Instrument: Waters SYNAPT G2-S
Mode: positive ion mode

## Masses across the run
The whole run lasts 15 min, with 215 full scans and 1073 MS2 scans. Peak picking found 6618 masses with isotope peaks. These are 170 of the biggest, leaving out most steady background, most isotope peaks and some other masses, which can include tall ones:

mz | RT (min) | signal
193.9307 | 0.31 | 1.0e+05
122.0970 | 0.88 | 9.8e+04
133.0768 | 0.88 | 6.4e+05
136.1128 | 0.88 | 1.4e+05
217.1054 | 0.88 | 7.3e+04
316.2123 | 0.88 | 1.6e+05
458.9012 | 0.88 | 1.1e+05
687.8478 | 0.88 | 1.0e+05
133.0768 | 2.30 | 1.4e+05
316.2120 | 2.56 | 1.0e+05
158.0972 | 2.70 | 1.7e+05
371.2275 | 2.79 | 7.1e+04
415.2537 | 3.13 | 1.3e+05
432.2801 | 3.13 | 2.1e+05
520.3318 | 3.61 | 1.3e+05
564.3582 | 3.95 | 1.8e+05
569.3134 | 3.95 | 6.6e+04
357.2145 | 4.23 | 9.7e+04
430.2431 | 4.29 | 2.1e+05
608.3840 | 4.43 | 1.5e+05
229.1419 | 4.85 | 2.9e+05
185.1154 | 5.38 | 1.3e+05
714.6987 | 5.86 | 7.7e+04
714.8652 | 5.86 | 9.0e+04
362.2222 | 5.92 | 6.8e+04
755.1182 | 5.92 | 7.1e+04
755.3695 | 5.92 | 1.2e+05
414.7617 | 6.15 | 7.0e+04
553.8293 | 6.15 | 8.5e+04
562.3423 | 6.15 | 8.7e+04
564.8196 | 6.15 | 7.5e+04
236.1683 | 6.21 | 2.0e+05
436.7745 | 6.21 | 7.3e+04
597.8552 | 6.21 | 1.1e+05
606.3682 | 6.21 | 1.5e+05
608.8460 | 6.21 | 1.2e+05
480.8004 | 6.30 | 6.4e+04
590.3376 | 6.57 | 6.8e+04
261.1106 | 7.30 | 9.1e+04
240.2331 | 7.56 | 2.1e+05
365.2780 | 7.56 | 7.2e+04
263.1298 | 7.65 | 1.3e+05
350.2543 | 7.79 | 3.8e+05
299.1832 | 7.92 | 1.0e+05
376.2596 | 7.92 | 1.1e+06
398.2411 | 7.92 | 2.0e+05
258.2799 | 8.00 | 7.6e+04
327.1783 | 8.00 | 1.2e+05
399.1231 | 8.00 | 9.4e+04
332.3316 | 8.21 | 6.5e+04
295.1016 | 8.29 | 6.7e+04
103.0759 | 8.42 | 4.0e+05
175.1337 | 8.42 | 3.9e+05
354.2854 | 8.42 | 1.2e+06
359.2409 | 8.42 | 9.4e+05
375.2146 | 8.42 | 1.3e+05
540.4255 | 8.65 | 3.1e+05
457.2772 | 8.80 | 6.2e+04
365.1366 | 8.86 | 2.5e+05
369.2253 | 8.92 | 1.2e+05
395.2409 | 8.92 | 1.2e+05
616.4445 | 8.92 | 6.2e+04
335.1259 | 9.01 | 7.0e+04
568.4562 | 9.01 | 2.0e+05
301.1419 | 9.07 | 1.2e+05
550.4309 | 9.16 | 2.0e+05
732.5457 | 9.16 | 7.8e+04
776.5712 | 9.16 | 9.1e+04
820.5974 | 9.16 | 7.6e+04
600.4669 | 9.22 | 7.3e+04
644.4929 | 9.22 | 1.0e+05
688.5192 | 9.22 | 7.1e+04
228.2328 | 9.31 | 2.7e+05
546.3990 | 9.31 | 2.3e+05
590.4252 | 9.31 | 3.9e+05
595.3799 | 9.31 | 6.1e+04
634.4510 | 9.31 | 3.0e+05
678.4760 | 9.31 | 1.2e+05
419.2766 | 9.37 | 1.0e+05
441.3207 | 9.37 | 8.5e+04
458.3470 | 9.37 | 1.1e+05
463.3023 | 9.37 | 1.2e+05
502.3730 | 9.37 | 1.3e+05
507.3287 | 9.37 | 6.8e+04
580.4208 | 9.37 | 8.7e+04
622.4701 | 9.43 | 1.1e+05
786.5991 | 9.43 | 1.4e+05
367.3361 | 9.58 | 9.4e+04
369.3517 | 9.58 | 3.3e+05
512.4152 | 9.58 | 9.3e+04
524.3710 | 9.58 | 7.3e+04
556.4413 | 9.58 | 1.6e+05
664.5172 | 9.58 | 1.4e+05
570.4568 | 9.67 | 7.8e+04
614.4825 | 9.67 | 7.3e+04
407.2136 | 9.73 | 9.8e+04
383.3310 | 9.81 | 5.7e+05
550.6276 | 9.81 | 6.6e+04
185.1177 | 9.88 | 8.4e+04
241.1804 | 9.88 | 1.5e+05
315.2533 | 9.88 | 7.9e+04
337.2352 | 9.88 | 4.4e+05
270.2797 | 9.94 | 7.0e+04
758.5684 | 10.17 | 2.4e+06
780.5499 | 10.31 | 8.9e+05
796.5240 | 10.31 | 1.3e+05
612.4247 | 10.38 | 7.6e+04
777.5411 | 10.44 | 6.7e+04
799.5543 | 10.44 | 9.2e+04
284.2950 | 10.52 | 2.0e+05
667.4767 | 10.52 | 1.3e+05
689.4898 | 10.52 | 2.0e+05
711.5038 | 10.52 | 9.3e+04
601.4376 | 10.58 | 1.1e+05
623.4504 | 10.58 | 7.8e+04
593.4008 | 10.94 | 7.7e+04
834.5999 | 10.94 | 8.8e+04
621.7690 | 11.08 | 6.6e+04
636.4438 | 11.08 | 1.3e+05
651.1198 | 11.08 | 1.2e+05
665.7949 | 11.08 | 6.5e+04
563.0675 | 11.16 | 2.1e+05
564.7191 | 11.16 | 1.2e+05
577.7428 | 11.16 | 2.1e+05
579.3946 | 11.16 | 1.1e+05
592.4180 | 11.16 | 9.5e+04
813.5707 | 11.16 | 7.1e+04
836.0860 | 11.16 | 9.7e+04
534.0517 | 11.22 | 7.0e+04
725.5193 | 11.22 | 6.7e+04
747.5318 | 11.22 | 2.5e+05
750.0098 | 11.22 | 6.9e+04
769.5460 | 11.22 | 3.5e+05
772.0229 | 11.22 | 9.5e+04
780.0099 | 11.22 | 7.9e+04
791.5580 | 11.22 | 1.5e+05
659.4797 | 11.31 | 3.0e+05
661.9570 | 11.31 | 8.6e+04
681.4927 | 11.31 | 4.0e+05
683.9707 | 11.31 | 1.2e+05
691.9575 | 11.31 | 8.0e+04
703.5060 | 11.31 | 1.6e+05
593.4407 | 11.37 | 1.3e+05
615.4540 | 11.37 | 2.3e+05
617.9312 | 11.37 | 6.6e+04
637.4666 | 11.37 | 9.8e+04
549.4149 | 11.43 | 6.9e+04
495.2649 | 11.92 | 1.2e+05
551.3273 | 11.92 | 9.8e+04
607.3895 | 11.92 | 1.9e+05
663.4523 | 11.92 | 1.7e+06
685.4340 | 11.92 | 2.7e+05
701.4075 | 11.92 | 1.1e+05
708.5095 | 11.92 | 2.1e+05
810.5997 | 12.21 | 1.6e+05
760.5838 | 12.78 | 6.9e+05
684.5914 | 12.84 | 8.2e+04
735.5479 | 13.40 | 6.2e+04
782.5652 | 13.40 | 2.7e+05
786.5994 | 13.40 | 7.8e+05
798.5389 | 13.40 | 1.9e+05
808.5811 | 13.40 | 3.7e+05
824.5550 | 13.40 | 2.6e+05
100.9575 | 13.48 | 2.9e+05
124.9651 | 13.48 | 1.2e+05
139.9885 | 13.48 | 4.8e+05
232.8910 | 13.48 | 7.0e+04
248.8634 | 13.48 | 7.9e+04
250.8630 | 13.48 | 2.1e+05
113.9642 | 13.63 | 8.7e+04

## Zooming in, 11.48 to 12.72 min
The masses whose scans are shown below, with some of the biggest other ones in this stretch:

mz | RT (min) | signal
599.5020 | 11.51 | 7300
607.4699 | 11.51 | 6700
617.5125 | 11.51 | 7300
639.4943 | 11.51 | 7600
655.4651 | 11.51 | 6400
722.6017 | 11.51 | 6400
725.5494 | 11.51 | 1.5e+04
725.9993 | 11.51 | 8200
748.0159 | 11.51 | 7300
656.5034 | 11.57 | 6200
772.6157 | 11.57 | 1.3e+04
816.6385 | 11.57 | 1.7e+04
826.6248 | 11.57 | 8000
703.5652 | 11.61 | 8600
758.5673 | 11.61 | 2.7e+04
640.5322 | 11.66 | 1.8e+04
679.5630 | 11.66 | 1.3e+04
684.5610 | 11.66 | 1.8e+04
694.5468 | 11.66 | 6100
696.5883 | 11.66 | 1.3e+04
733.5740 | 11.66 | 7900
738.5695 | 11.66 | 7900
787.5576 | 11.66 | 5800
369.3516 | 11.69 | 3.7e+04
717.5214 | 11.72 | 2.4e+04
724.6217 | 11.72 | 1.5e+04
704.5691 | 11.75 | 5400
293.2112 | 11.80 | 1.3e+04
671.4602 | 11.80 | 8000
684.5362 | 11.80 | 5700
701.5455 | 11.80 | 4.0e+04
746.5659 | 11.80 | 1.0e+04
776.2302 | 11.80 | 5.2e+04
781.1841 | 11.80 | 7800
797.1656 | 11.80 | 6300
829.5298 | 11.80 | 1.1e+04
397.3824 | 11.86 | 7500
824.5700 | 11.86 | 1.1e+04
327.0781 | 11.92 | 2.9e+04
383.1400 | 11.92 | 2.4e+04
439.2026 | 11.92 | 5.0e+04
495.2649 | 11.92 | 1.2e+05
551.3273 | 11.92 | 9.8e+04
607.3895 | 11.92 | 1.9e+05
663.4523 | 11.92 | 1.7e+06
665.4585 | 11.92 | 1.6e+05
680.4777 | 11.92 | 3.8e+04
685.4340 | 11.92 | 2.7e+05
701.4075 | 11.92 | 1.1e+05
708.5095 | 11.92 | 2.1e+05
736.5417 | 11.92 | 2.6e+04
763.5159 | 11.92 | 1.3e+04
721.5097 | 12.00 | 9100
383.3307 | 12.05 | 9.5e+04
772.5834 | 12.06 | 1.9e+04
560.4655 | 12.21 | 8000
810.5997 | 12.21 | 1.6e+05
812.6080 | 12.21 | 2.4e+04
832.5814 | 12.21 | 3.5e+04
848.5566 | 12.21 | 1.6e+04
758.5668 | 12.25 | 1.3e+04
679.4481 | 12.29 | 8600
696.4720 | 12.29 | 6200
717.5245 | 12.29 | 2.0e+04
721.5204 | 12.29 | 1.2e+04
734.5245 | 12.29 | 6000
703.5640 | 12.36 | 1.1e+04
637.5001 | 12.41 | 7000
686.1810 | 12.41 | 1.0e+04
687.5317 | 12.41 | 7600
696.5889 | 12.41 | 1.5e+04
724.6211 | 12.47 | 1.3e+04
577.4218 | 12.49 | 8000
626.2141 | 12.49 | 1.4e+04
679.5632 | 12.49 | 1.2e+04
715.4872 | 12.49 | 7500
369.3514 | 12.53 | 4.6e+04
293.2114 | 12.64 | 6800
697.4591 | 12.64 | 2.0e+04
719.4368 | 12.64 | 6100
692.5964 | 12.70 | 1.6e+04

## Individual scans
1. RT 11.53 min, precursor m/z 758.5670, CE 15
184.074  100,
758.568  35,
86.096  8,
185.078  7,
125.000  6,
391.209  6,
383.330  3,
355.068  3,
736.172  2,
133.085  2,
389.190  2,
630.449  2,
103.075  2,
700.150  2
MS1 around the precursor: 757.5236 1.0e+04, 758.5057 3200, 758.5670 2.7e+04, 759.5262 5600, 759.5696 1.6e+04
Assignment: A weak lead: PC 34:2, C42H80NO8P, [M+H]+. Confidence 0.52. The spectrum may be mixed.
Peak assignments: 86.096 C5H12N+; 125.000 C2H6O4P+; 184.074 C5H15NO4P+; 758.568 precursor

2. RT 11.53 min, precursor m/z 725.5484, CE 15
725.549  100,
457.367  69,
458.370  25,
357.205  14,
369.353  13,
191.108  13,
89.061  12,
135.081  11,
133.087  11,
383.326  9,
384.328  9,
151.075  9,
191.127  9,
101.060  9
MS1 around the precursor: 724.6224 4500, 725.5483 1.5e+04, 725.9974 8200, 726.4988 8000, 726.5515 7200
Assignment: No confident formula. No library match. The spectrum may be mixed.

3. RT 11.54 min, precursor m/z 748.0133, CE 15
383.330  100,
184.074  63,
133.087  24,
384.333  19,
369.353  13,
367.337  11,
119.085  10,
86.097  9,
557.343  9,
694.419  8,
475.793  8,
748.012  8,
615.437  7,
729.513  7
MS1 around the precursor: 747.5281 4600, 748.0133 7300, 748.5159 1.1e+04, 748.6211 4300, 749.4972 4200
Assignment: No confident formula. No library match. The spectrum may be mixed.

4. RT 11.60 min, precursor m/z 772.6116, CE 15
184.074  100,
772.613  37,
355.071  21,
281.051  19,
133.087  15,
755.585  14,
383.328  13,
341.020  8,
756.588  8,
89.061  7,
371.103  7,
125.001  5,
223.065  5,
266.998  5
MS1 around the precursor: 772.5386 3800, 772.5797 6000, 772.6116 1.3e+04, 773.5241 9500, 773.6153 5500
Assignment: No confident formula. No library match. The spectrum may be mixed.

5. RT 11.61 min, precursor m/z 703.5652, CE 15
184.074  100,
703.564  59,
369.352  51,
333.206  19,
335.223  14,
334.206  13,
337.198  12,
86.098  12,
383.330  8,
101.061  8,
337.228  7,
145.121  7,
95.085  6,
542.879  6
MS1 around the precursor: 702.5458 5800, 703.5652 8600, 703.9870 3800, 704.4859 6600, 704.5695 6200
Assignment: No confident formula. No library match. The spectrum may be mixed.

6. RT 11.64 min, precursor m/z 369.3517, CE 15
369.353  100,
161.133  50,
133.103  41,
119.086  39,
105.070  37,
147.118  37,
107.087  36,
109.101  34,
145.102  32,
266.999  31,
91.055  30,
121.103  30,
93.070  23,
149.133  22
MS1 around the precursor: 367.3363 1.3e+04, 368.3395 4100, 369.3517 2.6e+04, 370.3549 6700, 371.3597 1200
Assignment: Tentative composition C27H45+. Confidence 0.89.
Candidates for C27H44 [M+H]+, with the chance of each: 0.10 CC(C)CCCC(C)C1CCC2C3C=CC4=CCCCC4(C)C3CCC12C; 0.09 CC(C)C(C)C=CC(C)C1CCC2C3=CCC4CCCC4(C)C3CCC21C; 0.05 Cholesta-3,5-diene, CC(C)CCCC(C)C1CCC2C3CC=C4C=CCCC4(C)C3CCC12C; 0.03 CC(C)CC=CC(C)C1CCC2C3CC=C4CCCCC4(C)C3CCC12C; 0.73 not listed
Peak assignments: 91.055 C7H7+; 93.070 C7H9+; 105.070 C8H9+; 109.101 C8H13+; 119.086 C9H11+; 121.103 C9H13+; 145.102 C11H13+; 149.133 C11H17+; 161.133 C12H17+; 369.353 precursor

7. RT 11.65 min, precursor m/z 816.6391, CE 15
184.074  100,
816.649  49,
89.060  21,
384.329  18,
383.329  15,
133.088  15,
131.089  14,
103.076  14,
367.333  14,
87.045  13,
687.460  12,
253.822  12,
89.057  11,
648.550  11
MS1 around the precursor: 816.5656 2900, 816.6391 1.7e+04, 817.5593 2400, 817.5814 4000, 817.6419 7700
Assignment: No confident formula. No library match. The spectrum may be mixed.

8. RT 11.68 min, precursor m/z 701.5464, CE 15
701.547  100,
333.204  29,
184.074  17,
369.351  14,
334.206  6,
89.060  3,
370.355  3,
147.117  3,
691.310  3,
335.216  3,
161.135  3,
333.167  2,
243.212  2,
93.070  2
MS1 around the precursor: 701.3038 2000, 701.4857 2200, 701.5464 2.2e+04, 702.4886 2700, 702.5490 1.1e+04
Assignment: No confident formula. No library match. The spectrum may be mixed.

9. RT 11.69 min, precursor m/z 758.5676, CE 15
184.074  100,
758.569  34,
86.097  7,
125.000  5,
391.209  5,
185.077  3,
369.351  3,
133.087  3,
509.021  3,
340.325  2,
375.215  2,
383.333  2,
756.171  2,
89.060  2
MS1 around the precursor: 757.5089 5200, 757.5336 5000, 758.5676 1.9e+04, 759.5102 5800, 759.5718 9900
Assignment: A weak lead: PC 34:2, C42H80NO8P, [M+H]+. Confidence 0.51. The spectrum may be mixed.
Peak assignments: 86.097 C5H12N+; 125.000 C2H6O4P+; 184.074 C5H15NO4P+; 758.569 precursor

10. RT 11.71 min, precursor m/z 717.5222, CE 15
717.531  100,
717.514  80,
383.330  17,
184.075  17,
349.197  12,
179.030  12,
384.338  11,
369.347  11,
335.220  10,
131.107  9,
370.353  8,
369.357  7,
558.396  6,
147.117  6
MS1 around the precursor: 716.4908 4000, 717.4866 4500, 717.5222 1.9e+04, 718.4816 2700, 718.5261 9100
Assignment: No confident formula. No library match. The spectrum may be mixed.

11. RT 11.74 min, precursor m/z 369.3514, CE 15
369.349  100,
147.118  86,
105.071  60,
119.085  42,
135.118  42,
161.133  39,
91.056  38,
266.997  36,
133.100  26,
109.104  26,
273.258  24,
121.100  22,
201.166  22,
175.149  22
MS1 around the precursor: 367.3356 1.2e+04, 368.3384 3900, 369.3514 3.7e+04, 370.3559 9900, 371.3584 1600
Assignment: The ion is C27H45+. Confidence 0.90.
Candidates for C27H44 [M+H]+, with the chance of each: 0.06 CC(C)CCCC(C)C1CCC2C3C=CC4=CCCCC4(C)C3CCC12C; 0.04 C=CC(C(C)C)C(C)C1CCC2C3CC=C4CCCCC4(C)C3CCC12C; 0.90 not listed
Peak assignments: 105.071 C8H9+; 119.085 C9H11+; 121.100 C9H13+; 133.100 C10H13+; 135.118 C10H15+; 147.118 C11H15+; 161.133 C12H17+; 175.149 C13H19+; 273.258 C20H33+ (C7H12 lost); 369.349 precursor

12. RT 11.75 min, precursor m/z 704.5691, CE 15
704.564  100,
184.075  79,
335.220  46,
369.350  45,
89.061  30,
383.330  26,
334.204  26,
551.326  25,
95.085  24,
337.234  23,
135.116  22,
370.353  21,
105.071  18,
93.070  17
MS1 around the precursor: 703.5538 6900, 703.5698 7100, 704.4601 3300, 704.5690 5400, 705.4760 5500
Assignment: No confident formula. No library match. The spectrum may be mixed.

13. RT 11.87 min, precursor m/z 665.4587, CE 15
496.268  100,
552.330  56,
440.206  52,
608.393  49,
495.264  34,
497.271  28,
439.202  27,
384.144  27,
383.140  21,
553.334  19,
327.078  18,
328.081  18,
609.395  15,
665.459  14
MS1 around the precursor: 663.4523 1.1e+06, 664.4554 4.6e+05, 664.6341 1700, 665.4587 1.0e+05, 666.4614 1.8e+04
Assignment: The ion is C42H64O4P+. What was isolated is the M+2 isotope of that ion.

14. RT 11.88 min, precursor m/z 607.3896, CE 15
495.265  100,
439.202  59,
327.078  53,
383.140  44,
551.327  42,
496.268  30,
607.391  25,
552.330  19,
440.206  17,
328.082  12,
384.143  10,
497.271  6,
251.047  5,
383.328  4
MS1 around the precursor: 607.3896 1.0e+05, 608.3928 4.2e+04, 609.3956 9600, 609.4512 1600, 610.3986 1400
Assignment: Ion C38H56O4P+, likely [M+H]+ of C38H55O4P; structure open. Confidence 0.84.
Candidates for C38H55O4P [M+H]+, with the chance of each: 0.20 CC(C)(C)c1ccc(OP(=O)(Oc2ccc(C(C)(C)C)cc2C(C)(C)C)Oc2ccc(C(C)(C)C)cc2C(C)(C)C)cc1 (in silico); 0.80 not listed
Peak assignments: 251.047 C12H12O4P+; 327.078 C18H16O4P+; 383.140 C22H24O4P+; 439.202 C26H32O4P+; 495.265 C30H40O4P+; 551.327 C34H48O4P+ (C4H8 lost); 607.391 precursor

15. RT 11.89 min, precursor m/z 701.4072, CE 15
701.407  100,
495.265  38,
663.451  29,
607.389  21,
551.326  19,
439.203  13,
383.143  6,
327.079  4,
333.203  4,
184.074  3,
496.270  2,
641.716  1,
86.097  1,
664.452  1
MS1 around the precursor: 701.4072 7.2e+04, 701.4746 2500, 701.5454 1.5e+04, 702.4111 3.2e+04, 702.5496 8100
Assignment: The ion is C42H63KO4P+. This ion alone may not settle the call. Confidence 0.97.

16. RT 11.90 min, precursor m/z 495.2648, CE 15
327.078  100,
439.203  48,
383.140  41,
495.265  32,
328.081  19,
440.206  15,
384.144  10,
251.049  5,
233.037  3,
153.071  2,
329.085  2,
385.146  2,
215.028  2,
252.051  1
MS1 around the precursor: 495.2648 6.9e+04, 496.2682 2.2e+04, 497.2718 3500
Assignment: Appears at about the same time as scan 14, which has this ion among its fragments, so it may be a piece formed before the scan. Without that clue: The ion is C30H40O4P+. Confidence 1.00.
Peak assignments: 327.078 C18H16O4P+; 383.140 C22H24O4P+; 439.203 C26H32O4P+ (C4H8 lost); 495.265 precursor

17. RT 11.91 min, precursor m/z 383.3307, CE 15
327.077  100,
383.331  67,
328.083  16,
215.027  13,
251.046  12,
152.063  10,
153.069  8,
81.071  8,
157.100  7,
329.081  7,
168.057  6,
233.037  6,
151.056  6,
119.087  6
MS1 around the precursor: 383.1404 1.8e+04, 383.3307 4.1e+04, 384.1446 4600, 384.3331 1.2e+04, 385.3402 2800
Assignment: The ion is C27H43O+. This scan alone may not settle the call. Some main peaks are unassigned, so the spectrum may be mixed.

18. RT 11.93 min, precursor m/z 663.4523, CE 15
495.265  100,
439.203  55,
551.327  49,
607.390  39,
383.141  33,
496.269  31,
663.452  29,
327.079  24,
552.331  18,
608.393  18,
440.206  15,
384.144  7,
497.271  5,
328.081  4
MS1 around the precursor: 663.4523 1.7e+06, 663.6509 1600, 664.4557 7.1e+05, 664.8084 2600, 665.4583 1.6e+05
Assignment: Comes out with scan 15, and together they fit one molecule, C42H63O4P, as [M+K]+ there and [M+H]+ here. C42H63O4P, seen as [M+H]+. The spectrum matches Tris(2,4-di-tert-butylphenyl)phosphate, CC(C)(C)c1ccc(OP(=O)(Oc2ccc(C(C)(C)C)cc2C(C)(C)C)Oc2ccc(C(C)(C)C)cc2C(C)(C)C)c(C(C)(C)C)c1 (MSI level 2).
Peak assignments: 327.079 C18H16O4P+; 383.141 C22H24O4P+; 439.203 C26H32O4P+; 495.265 C30H40O4P+; 551.327 C34H48O4P+; 607.390 C38H56O4P+ (C4H8 lost); 663.452 precursor

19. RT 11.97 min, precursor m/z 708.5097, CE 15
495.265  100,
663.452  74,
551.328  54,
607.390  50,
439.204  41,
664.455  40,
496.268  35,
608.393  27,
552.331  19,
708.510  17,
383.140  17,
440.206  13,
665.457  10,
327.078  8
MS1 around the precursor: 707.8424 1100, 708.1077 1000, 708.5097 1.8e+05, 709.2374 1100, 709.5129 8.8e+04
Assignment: Precursor loses C2H7N to 663.452. Formula candidates: C37H76NO7P2+ 0.34. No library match.

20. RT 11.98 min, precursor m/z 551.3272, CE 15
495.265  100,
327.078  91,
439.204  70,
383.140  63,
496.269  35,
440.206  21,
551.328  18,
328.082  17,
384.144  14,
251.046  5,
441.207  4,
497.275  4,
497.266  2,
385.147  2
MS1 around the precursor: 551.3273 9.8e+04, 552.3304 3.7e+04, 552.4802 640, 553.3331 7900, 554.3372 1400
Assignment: Comes out with scan 18, whose fragments include this mass, so it may be a piece broken off in the ion source. From this scan alone: [M+H]+ of C34H47O4P; best candidate, uncertain: bis(2,4-ditert-butylphenyl) phenyl phosphate, CC(C)(C)c1ccc(OP(=O)(Oc2ccccc2)Oc2ccc(C(C)(C)C)cc2C(C)(C)C)c(C(C)(C)C)c1. Confidence 0.68. Class: Organic phosphoric acids and derivatives.
Candidates for C34H47O4P [M+H]+, with the chance of each: 0.68 bis(2,4-ditert-butylphenyl) phenyl phosphate, CC(C)(C)c1ccc(OP(=O)(Oc2ccccc2)Oc2ccc(C(C)(C)C)cc2C(C)(C)C)c(C(C)(C)C)c1; 0.32 not listed
Peak assignments: 251.046 C12H12O4P+; 327.078 C18H16O4P+; 383.140 C22H24O4P+; 439.204 C26H32O4P+; 495.265 C30H40O4P+ (C4H8 lost); 551.328 precursor

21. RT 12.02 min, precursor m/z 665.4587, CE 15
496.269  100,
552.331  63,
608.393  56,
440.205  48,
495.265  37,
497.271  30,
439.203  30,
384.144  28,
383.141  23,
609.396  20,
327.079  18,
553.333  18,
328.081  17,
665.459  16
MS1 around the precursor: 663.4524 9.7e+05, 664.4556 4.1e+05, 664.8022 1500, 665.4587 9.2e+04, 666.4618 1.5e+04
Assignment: The ion is C42H64O4P+. What was isolated is the M+2 isotope of that ion.

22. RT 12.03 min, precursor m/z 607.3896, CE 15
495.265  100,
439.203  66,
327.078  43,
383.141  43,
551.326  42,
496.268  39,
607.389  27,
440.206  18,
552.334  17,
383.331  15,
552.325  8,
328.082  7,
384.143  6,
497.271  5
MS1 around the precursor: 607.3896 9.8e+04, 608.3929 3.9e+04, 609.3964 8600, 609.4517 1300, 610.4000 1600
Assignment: Elutes with scan 18, which has this ion among its fragments, so it may be a piece broken off in the ion source. From this scan alone: Ion C38H56O4P+, likely [M+H]+ of C38H55O4P; structure open. Confidence 0.83.
Candidates for C38H55O4P [M+H]+, with the chance of each: 0.20 CC(C)(C)c1ccc(OP(=O)(Oc2ccc(C(C)(C)C)cc2C(C)(C)C)Oc2ccc(C(C)(C)C)cc2C(C)(C)C)cc1 (in silico); 0.80 not listed
Peak assignments: 327.078 C18H16O4P+; 383.141 C22H24O4P+; 383.331 C27H43O+; 439.203 C26H32O4P+; 495.265 C30H40O4P+; 551.326 C34H48O4P+ (C4H8 lost); 552.334 C34H49O4P+•; 607.389 precursor

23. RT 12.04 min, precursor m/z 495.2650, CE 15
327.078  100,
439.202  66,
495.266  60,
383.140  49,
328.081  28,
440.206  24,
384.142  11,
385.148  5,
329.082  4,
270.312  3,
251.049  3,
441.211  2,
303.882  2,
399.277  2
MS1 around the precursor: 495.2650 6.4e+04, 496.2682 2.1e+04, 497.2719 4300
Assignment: Comes out with scan 18, which has this ion among its fragments, so it may be a piece broken off in the ion source. From this scan alone: [M+H]+ of C30H39O4P; best candidate, uncertain: tris(4-tert-butylphenyl) phosphate, CC(C)(C)c1ccc(OP(=O)(Oc2ccc(C(C)(C)C)cc2)Oc2ccc(C(C)(C)C)cc2)cc1. Confidence 0.51.
Candidates for C30H39O4P [M+H]+, with the chance of each: 0.51 tris(4-tert-butylphenyl) phosphate, CC(C)(C)c1ccc(OP(=O)(Oc2ccc(C(C)(C)C)cc2)Oc2ccc(C(C)(C)C)cc2)cc1; 0.09 Tris(tert-butylphenyl) phosphate, CC(C)(C)c1ccccc1OP(=O)(Oc1ccccc1C(C)(C)C)Oc1ccccc1C(C)(C)C; 0.06 tris[4-(2-methylpropyl)phenyl] phosphate, CC(C)Cc1ccc(OP(=O)(Oc2ccc(CC(C)C)cc2)Oc2ccc(CC(C)C)cc2)cc1; 0.34 not listed
Peak assignments: 327.078 C18H16O4P+; 383.140 C22H24O4P+; 439.202 C26H32O4P+ (C4H8 lost); 495.266 precursor

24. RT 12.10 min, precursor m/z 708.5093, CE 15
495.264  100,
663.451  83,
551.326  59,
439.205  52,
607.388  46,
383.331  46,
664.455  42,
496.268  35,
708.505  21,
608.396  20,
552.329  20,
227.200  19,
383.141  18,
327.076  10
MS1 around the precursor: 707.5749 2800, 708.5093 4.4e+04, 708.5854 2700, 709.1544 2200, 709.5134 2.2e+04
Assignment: Precursor loses C2H7N to 663.451. No confident formula. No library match.

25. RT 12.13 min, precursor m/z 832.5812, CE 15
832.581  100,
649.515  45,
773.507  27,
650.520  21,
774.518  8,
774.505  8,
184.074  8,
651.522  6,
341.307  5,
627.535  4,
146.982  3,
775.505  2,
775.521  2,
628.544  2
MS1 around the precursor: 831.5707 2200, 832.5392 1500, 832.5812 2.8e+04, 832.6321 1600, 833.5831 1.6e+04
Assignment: Tentative composition C46H84NNaO8P+. Confidence 0.61. Class: Glycerophospholipids.
Peak assignments: 146.982 C2H5NaO4P+; 341.307 C21H41O3+; 773.507 C43H75NaO8P+ (C3H9N lost); 774.505 C42H74NNaO8P+ (C4H10 lost); 774.518 C43H76NaO8P+•; 832.581 precursor

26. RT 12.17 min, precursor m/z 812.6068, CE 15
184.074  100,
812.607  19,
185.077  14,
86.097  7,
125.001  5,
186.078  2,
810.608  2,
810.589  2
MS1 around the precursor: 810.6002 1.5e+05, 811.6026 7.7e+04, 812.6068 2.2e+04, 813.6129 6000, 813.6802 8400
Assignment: Probably PC 38:4, C46H84NO8P, as [M+H]+. What was isolated is the M+2 isotope of that ion. Confidence 0.81. The spectrum may be mixed.

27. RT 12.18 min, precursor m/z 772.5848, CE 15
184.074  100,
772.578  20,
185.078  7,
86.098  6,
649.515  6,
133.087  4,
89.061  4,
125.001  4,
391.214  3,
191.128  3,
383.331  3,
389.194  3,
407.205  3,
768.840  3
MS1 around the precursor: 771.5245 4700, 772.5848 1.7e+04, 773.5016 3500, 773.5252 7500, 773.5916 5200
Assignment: Ion C43H83NO8P+, likely [M+H]+ of C43H82NO8P; structure open. Confidence 0.94.
Peak assignments: 86.098 C5H12N+; 184.074 C5H15NO4P+; 649.515 C36H74O7P+; 772.578 precursor

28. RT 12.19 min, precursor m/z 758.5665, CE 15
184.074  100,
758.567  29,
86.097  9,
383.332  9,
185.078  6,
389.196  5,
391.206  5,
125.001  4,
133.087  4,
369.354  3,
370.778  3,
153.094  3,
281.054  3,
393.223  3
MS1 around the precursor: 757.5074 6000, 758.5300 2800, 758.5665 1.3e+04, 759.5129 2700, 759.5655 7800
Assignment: Ion C42H81NO8P+, likely [M+H]+ of C42H80NO8P; structure open. Confidence 0.97. Class: Glycerophospholipids. The spectrum may be mixed.
Peak assignments: 86.097 C5H12N+; 184.074 C5H15NO4P+; 383.332 C27H43O+; 758.567 precursor

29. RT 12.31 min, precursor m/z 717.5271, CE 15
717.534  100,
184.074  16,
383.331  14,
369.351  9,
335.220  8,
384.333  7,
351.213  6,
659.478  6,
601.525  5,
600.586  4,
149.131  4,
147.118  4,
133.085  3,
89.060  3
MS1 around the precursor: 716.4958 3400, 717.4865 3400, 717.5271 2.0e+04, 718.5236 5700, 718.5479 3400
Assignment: No confident formula. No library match. The spectrum may be mixed.

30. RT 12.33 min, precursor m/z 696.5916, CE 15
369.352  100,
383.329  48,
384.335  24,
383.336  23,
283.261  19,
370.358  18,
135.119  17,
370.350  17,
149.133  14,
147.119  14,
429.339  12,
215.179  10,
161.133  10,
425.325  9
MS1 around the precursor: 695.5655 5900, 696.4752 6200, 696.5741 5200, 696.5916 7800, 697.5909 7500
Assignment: Tentative composition C45H78NO4+. Confidence 0.81. The spectrum may be mixed.
Peak assignments: 149.133 C11H17+; 161.133 C12H17+; 215.179 C16H23+; 369.352 C27H45+; 383.329 C27H43O+; 429.339 C28H45O3+

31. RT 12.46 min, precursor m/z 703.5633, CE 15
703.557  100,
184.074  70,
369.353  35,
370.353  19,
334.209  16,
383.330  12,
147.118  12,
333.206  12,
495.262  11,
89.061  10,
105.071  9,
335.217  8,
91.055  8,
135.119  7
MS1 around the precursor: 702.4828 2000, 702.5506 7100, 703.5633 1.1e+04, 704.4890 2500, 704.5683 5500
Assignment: No confident formula. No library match. The spectrum may be mixed.

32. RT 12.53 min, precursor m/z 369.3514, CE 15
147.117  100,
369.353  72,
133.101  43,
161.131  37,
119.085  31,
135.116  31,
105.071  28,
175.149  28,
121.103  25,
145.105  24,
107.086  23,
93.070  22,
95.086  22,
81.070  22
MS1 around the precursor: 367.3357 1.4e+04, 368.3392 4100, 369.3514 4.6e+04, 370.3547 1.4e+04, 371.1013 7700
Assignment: The ion is C27H45+. Confidence 1.00.
Peak assignments: 81.070 C6H9+; 93.070 C7H9+; 95.086 C7H11+; 105.071 C8H9+; 107.086 C8H11+; 119.085 C9H11+; 133.101 C10H13+; 135.116 C10H15+; 147.117 C11H15+; 175.149 C13H19+; 369.353 precursor

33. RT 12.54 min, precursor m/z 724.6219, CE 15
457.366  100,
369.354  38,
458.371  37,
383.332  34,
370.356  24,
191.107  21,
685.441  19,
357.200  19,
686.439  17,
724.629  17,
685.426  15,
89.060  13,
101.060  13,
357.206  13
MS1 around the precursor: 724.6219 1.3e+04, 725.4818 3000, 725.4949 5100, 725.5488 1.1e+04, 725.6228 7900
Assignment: No confident formula. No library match. The spectrum may be mixed.

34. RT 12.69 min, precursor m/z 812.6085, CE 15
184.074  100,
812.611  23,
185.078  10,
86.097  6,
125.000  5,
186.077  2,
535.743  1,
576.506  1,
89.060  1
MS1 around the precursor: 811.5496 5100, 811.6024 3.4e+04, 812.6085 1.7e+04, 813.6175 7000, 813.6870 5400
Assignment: Lipid PC 38:3 (C46H86NO8P, [M+H]+); chains and positions are not fixed. Confidence 0.96.
Peak assignments: 86.097 C5H12N+; 125.000 C2H6O4P+; 184.074 C5H15NO4P+; 812.611 precursor

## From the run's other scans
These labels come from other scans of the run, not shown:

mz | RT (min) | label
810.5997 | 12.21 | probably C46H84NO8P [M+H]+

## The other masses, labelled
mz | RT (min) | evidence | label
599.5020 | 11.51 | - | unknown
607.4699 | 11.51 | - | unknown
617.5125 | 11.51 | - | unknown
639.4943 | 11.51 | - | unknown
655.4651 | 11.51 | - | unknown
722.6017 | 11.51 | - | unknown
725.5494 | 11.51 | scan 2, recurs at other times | unknown (perhaps background, or a peak's tail)
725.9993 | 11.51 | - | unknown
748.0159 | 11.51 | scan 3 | unknown
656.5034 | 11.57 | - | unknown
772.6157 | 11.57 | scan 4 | unknown
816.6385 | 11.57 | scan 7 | unknown
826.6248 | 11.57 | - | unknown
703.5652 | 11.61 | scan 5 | unknown
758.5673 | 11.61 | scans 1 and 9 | tentatively PC 34:2, C42H80NO8P [M+H]+ (the spectrum may be mixed)
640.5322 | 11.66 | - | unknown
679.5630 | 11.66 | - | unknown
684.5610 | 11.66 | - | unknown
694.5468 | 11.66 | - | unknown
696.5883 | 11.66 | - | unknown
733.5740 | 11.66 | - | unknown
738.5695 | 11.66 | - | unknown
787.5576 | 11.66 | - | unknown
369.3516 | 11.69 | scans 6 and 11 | tentatively C27H45+
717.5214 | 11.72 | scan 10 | unknown
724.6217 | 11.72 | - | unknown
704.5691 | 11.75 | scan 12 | unknown
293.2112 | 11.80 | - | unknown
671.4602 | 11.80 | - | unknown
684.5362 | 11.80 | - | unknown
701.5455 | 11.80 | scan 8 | unknown
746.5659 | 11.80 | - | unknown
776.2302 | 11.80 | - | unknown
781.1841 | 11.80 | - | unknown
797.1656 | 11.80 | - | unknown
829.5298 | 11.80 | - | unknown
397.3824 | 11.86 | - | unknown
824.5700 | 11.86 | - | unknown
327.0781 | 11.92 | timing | probably an in-source fragment of the molecule that gives 663.4523 (putatively Tris(2,4-di-tert-butylphenyl)phosphate), usually a lab contaminant
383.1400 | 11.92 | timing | probably an in-source fragment of the molecule that gives 663.4523 (putatively Tris(2,4-di-tert-butylphenyl)phosphate), usually a lab contaminant
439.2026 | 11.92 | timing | probably an in-source fragment of the molecule that gives 663.4523 (putatively Tris(2,4-di-tert-butylphenyl)phosphate), usually a lab contaminant
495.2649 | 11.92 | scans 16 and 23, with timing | tentatively tris(4-tert-butylphenyl) phosphate, C30H39O4P [M+H]+, usually a lab contaminant, though it may just be an in-source fragment of the molecule that gives 663.4523 (putatively Tris(2,4-di-tert-butylphenyl)phosphate), usually a lab contaminant
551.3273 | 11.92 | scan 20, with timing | tentatively bis(2,4-ditert-butylphenyl) phenyl phosphate, C34H47O4P [M+H]+, usually a lab contaminant, though it may just be an in-source fragment of the molecule that gives 663.4523 (putatively Tris(2,4-di-tert-butylphenyl)phosphate), usually a lab contaminant
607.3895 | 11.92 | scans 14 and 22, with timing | C38H56O4P+, probably an in-source fragment of the molecule that gives 663.4523 (putatively Tris(2,4-di-tert-butylphenyl)phosphate), usually a lab contaminant
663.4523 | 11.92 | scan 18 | putatively Tris(2,4-di-tert-butylphenyl)phosphate, C42H63O4P [M+H]+, usually a lab contaminant
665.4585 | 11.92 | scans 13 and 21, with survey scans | probably an isotope peak of 663.4523
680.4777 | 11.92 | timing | probably [M+NH4]+ of the molecule that gives 663.4523 (putatively Tris(2,4-di-tert-butylphenyl)phosphate), usually a lab contaminant
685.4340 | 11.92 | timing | probably [M+Na]+ of the molecule that gives 663.4523 (putatively Tris(2,4-di-tert-butylphenyl)phosphate), usually a lab contaminant
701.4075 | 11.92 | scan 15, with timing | probably [M+K]+ of the molecule that gives 663.4523 (putatively Tris(2,4-di-tert-butylphenyl)phosphate), usually a lab contaminant
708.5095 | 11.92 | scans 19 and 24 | unknown
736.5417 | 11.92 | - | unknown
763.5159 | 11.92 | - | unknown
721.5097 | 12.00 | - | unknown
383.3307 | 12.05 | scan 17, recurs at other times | probably C27H43O+ (the spectrum may be mixed) (perhaps background, or a peak's tail)
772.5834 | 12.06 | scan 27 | probably C43H82NO8P [M+H]+
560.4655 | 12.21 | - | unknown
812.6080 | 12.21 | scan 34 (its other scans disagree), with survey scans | probably an isotope peak of 810.5997, and not the ion that its scan alone suggests
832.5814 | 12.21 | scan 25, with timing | probably [M+Na]+ of the molecule that gives 810.5997 (C46H84NO8P)
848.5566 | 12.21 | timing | probably [M+K]+ of the molecule that gives 810.5997 (C46H84NO8P)
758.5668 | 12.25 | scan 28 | probably C42H80NO8P [M+H]+ (the spectrum may be mixed)
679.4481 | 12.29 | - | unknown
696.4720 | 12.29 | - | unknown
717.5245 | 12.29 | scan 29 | unknown
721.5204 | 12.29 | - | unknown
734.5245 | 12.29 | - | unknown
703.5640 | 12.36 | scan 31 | unknown
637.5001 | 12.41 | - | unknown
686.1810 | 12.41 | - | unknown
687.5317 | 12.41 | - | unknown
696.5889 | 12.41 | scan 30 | tentatively C45H78NO4+ (the spectrum may be mixed)
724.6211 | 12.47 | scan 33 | unknown
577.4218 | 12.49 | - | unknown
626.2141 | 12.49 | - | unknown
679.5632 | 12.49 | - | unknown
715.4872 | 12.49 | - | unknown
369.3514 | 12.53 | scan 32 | C27H45+
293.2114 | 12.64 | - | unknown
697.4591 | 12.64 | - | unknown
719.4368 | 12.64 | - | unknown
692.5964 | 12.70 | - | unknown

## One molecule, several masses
- At 11.92 min, 8 masses probably come from one molecule, putatively Tris(2,4-di-tert-butylphenyl)phosphate (C42H63O4P), usually a lab contaminant: 663.4523 [M+H]+, 685.4340 [M+Na]+, 680.4777 [M+NH4]+, 701.4075 [M+K]+, 327.0781 fragment, 383.1400 fragment, 439.2026 fragment and 607.3895 fragment.
- At 12.21 min, 3 masses probably come from one molecule, C46H84NO8P: 810.5997 [M+H]+, 832.5814 [M+Na]+ and 848.5566 [M+K]+.